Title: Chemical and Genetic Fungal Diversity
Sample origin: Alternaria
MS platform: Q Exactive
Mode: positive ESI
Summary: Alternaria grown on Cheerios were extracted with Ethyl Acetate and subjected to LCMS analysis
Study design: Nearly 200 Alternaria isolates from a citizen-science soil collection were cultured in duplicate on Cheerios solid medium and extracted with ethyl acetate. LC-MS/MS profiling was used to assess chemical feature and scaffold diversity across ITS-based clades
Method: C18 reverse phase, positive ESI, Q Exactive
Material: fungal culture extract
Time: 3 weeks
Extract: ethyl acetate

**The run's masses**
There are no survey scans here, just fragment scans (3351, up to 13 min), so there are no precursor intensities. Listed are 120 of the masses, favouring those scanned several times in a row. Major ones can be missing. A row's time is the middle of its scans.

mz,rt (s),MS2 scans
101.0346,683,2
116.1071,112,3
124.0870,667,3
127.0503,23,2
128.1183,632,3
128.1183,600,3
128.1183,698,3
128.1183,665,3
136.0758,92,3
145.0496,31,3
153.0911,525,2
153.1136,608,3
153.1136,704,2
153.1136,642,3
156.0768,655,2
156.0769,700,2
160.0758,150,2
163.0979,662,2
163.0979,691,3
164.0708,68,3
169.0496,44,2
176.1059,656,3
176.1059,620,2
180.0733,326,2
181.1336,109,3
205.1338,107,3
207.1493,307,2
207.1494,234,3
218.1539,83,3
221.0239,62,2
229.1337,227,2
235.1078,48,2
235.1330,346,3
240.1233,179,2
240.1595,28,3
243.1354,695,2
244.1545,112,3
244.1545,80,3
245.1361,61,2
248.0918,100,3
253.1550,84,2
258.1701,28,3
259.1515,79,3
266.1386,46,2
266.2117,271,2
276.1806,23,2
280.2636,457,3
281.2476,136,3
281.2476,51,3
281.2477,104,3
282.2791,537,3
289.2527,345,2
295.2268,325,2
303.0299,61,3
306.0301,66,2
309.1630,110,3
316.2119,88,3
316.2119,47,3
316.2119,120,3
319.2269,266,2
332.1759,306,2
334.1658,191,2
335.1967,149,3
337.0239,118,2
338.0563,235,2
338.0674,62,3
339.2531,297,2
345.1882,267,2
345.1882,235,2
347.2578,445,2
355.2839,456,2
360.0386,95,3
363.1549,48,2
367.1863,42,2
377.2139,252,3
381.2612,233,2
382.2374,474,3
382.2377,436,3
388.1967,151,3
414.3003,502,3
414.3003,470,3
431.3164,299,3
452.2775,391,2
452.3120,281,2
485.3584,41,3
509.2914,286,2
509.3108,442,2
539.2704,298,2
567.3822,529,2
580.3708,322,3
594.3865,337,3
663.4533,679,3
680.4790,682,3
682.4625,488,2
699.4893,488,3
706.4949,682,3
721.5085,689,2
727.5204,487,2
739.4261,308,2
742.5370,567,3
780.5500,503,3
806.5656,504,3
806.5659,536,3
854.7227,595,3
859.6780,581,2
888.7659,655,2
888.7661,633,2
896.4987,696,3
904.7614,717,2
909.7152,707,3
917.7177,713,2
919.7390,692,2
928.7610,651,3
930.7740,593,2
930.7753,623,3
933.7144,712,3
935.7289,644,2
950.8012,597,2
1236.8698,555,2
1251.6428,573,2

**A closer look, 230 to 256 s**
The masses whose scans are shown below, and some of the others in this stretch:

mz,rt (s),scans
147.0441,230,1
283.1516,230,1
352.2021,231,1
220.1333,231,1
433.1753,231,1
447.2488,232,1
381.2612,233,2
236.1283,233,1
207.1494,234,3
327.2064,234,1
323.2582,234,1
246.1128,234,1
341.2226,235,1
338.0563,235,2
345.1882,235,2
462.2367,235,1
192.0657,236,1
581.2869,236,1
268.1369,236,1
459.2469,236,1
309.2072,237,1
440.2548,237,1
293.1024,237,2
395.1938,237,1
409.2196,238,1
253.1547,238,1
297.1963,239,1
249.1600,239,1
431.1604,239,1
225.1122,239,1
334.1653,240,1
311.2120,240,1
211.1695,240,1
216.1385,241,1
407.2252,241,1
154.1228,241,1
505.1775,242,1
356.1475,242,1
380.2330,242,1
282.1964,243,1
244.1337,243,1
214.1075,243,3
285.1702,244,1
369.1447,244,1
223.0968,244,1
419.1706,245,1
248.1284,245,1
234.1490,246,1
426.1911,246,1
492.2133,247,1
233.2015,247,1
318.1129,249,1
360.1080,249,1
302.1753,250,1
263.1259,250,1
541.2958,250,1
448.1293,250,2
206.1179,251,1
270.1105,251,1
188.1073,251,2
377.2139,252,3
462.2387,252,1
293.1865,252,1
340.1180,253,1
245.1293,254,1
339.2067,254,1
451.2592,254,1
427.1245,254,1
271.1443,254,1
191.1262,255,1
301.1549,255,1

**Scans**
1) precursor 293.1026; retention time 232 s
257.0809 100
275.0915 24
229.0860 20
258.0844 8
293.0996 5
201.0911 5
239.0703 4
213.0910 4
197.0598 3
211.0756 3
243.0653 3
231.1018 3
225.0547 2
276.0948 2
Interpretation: Putatively Altenuene (C15H16O6, [M+H]+): COc1cc(O)c2c(c1)C1=CC(O)C(O)CC1(C)OC2=O. Class: Organoheterocyclic compounds > Benzopyrans.

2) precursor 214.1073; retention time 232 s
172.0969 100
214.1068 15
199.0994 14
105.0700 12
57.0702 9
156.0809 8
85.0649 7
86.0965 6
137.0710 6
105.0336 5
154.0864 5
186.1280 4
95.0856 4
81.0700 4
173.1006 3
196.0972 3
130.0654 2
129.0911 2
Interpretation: Composition C10H16NO4+; not identified further.

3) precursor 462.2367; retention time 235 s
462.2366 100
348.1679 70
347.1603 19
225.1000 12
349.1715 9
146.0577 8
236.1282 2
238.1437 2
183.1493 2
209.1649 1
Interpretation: Tentative composition C25H33N3NaO4+.

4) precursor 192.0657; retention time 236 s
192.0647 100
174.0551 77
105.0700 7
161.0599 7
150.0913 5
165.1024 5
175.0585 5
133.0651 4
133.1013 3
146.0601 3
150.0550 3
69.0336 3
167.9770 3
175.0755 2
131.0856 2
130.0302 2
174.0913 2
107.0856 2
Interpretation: Composition C10H10NO3+; not identified further.

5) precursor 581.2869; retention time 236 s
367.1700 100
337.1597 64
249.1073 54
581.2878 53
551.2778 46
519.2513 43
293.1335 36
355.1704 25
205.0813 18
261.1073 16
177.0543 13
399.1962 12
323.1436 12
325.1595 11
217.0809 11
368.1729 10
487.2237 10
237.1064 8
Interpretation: Precursor loses CH2O to 551.2778.

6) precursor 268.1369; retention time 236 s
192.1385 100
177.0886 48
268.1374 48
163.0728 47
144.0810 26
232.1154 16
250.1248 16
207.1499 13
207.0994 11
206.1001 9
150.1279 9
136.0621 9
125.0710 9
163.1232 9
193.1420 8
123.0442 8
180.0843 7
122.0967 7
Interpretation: Precursor loses 2 H2O to 232.1154. Low-mass fragments fit 150.1279 C10H16N+, 125.0710 C6H9N2O+, 123.0442 C7H7O2+, 122.0967 C8H12N+.

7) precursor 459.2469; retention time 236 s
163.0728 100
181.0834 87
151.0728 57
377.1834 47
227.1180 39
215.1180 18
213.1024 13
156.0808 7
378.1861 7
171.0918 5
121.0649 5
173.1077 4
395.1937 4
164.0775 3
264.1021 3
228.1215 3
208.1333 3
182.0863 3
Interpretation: Low-mass fragments fit 171.0918 C11H11N2+, 156.0808 C11H10N+.

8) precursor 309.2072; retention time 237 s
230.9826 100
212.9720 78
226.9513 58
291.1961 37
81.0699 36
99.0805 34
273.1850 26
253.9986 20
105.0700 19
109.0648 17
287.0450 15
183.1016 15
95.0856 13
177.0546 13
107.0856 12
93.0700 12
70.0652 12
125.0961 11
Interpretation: Precursor loses H2O to 291.1961, 2 H2O to 273.1850. Low-mass fragments fit 109.0648 C7H9O+, 105.0700 C8H9+, 99.0805 C6H11O+, 95.0856 C7H11+, 81.0699 C6H9+.

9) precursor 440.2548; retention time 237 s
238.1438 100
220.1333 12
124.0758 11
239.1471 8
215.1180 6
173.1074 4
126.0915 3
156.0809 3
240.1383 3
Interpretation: Tentative composition C25H34N3O4+.

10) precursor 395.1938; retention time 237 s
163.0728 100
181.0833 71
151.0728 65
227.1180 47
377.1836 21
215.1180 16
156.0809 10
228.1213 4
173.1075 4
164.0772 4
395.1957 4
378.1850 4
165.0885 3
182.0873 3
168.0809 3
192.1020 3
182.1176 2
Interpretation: Precursor loses H2O to 377.1836. Low-mass fragments fit 156.0809 C11H10N+. Ranked ion formulas (unconfirmed): C21H28N2NaO4+ 0.24.

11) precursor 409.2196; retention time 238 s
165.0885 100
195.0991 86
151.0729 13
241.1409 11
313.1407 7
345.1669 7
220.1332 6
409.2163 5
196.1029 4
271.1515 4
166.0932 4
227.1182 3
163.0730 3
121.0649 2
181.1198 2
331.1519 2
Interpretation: Tentative composition C20H34NaO7+. A better scan would help confirm this.

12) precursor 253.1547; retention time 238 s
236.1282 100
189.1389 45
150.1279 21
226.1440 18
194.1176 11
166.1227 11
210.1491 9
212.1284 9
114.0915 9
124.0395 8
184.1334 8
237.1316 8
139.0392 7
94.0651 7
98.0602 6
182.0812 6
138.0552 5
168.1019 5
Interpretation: Tentative composition C13H21N2O3+.

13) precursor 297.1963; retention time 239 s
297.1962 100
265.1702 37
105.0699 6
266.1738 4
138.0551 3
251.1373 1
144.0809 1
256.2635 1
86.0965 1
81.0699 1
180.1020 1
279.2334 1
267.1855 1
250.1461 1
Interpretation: Composition C19H25N2O+; not identified further.

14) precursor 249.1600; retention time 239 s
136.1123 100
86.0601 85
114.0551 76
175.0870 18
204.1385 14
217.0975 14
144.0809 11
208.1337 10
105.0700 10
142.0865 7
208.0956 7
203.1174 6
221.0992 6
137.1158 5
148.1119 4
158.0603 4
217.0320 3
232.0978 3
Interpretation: Tentative composition C14H21N2O2+.

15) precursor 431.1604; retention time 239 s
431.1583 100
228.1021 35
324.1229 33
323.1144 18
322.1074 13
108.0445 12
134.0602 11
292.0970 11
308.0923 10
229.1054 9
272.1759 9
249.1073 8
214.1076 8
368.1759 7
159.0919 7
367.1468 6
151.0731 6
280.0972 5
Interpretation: Low-mass fragments fit 159.0919 C10H11N2+, 108.0445 C6H6NO+. Possible markers: 159.0919 (tryptophan immonium).

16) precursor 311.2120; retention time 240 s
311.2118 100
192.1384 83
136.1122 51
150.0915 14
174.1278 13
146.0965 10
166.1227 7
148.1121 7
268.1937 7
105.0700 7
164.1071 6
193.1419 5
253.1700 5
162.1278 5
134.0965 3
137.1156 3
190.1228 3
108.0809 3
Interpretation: Composition C20H27N2O+; not identified further.

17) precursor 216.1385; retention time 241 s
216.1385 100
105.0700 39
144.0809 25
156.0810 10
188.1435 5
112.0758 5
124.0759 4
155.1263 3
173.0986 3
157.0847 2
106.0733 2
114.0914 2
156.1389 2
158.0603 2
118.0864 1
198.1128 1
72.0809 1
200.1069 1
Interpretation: Precursor loses CO to 188.1435. Likely formula C14H17NO ([M+H]+, ion C14H18NO+).

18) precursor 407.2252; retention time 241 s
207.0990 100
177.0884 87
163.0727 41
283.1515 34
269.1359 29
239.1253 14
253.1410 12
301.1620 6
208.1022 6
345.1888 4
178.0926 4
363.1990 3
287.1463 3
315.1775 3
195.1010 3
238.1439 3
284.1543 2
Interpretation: Likely formula C15H30N6O7 ([M+H]+, ion C15H31N6O7+).
Structure candidates for C15H30N6O7 [M+H]+, most likely first: 0.49 COCOCN(COC)c1nc(N(CO)COC)nc(N(COC)COC)n1; 0.51 not listed

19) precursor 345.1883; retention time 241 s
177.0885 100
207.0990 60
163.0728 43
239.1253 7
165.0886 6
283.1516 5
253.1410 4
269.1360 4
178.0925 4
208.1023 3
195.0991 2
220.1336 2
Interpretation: Tentative composition C13H25N6O5+. Another ion of the same compound would help confirm this.

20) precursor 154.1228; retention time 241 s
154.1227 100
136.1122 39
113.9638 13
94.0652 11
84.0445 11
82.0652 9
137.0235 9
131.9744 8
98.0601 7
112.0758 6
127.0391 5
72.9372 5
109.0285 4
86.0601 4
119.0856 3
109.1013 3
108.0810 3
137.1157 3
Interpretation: Precursor loses H2O to 136.1122, C3H6 to 112.0758, C4H8 to 98.0601. Likely formula C9H15NO ([M+H]+, ion C9H16NO+).

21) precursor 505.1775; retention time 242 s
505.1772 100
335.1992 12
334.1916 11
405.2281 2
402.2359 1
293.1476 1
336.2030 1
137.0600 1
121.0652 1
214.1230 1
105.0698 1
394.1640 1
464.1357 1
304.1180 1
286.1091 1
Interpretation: Low-mass fragments fit 137.0600 C8H9O2+, 121.0652 C8H9O+, 105.0698 C8H9+.

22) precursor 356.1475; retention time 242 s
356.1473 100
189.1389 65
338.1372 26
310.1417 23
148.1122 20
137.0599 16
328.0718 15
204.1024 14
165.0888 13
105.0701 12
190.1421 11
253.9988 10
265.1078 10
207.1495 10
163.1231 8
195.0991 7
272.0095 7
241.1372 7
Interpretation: Precursor loses H2O to 338.1372, CH2O2 to 310.1417. Composition C18H23NNaO5+; not identified further. Another ion of the same compound would help confirm this.

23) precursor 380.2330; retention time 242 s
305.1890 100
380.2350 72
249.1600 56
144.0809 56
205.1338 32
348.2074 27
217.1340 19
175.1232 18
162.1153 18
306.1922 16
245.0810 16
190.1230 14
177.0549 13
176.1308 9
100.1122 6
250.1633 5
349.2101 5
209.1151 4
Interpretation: Precursor loses CH4O to 348.2074. Tentative composition C23H30N3O2+.

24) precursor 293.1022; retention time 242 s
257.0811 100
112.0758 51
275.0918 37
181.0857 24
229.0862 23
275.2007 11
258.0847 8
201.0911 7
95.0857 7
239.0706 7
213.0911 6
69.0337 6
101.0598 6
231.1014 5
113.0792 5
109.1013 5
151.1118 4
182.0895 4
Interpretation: Precursor loses H2O to 275.0918, 2 H2O to 257.0811, CH2O2 + H2O to 229.0862. Likely Altenuene, COc1cc(O)c2c(c1)C1=CC(O)C(O)CC1(C)OC2=O (C15H16O6, [M+H]+).
Structure candidates for C15H16O6 [M+H]+, most likely first: 0.86 Altenuene, COc1cc(O)c2c(c1)C1=CC(O)C(O)CC1(C)OC2=O; 0.14 not listed

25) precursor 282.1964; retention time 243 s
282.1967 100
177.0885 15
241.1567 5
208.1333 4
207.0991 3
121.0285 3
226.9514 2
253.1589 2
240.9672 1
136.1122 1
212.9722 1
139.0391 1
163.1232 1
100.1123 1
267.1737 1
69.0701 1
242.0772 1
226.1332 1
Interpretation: Low-mass fragments fit 163.1232 C10H15N2+, 136.1122 C9H14N+, 100.1123 C6H14N+, 69.0701 C5H9+.

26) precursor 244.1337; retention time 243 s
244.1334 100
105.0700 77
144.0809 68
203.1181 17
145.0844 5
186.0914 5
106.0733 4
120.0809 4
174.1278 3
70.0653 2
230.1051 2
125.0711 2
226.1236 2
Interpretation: Likely formula C15H17NO2 ([M+H]+, ion C15H18NO2+).

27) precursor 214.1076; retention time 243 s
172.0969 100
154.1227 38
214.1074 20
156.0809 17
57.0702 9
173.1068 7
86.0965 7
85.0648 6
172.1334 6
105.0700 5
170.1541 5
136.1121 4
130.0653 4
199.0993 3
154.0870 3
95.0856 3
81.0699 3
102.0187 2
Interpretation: Composition C10H16NO4+; not identified further.

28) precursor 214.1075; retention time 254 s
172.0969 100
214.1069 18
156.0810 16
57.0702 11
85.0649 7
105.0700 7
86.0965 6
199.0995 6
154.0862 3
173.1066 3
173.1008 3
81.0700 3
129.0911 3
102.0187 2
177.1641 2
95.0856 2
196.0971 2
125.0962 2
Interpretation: Composition C10H16NO4+; not identified further.

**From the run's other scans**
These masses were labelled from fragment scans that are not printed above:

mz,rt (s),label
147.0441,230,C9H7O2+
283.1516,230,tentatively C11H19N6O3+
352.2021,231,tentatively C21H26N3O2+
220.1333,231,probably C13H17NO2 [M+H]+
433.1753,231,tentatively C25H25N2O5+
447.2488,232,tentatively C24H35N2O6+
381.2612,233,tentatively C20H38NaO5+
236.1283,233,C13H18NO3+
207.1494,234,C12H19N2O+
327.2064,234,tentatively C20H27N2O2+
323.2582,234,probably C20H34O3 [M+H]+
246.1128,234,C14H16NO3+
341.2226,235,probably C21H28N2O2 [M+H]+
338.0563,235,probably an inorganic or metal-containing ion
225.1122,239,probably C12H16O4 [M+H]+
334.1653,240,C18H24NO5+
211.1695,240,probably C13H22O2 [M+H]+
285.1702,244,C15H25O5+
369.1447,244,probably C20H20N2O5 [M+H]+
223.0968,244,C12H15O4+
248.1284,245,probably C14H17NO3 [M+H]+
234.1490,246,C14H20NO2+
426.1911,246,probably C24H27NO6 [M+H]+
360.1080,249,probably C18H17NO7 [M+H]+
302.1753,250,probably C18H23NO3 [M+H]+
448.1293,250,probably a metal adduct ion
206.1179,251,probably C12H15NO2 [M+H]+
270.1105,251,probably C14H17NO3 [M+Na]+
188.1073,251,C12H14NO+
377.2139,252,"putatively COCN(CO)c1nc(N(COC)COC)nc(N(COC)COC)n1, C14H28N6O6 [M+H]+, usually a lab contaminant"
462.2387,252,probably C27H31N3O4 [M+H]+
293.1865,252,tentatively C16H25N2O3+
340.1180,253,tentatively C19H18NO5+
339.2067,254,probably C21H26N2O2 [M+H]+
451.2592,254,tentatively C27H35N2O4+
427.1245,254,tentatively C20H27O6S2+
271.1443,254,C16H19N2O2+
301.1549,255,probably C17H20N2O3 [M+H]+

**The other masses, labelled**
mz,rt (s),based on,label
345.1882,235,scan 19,tentatively C13H25N6O5+
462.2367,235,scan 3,tentatively C25H33N3NaO4+
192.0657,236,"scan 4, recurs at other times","C10H10NO3+ (perhaps background, or a peak's tail)"
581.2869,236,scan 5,not assigned
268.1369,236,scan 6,not assigned
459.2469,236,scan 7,not assigned
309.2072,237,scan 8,not assigned
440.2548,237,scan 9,tentatively C25H34N3O4+
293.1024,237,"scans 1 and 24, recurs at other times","putatively Altenuene, C15H16O6 [M+H]+ (perhaps background, or a peak's tail)"
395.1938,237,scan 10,not assigned
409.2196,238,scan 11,tentatively C20H34NaO7+
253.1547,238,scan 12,tentatively C13H21N2O3+
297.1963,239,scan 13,C19H25N2O+
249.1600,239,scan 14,tentatively C14H21N2O2+
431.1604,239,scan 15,not assigned
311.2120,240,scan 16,C20H27N2O+
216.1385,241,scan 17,probably C14H17NO [M+H]+
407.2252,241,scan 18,probably C15H30N6O7 [M+H]+
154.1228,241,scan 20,probably C9H15NO [M+H]+
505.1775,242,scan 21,not assigned
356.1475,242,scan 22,probably C18H23NNaO5+
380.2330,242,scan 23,tentatively C23H30N3O2+
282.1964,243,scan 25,not assigned
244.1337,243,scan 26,probably C15H17NO2 [M+H]+
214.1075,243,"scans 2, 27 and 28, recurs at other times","C10H16NO4+ (perhaps background, or a peak's tail)"
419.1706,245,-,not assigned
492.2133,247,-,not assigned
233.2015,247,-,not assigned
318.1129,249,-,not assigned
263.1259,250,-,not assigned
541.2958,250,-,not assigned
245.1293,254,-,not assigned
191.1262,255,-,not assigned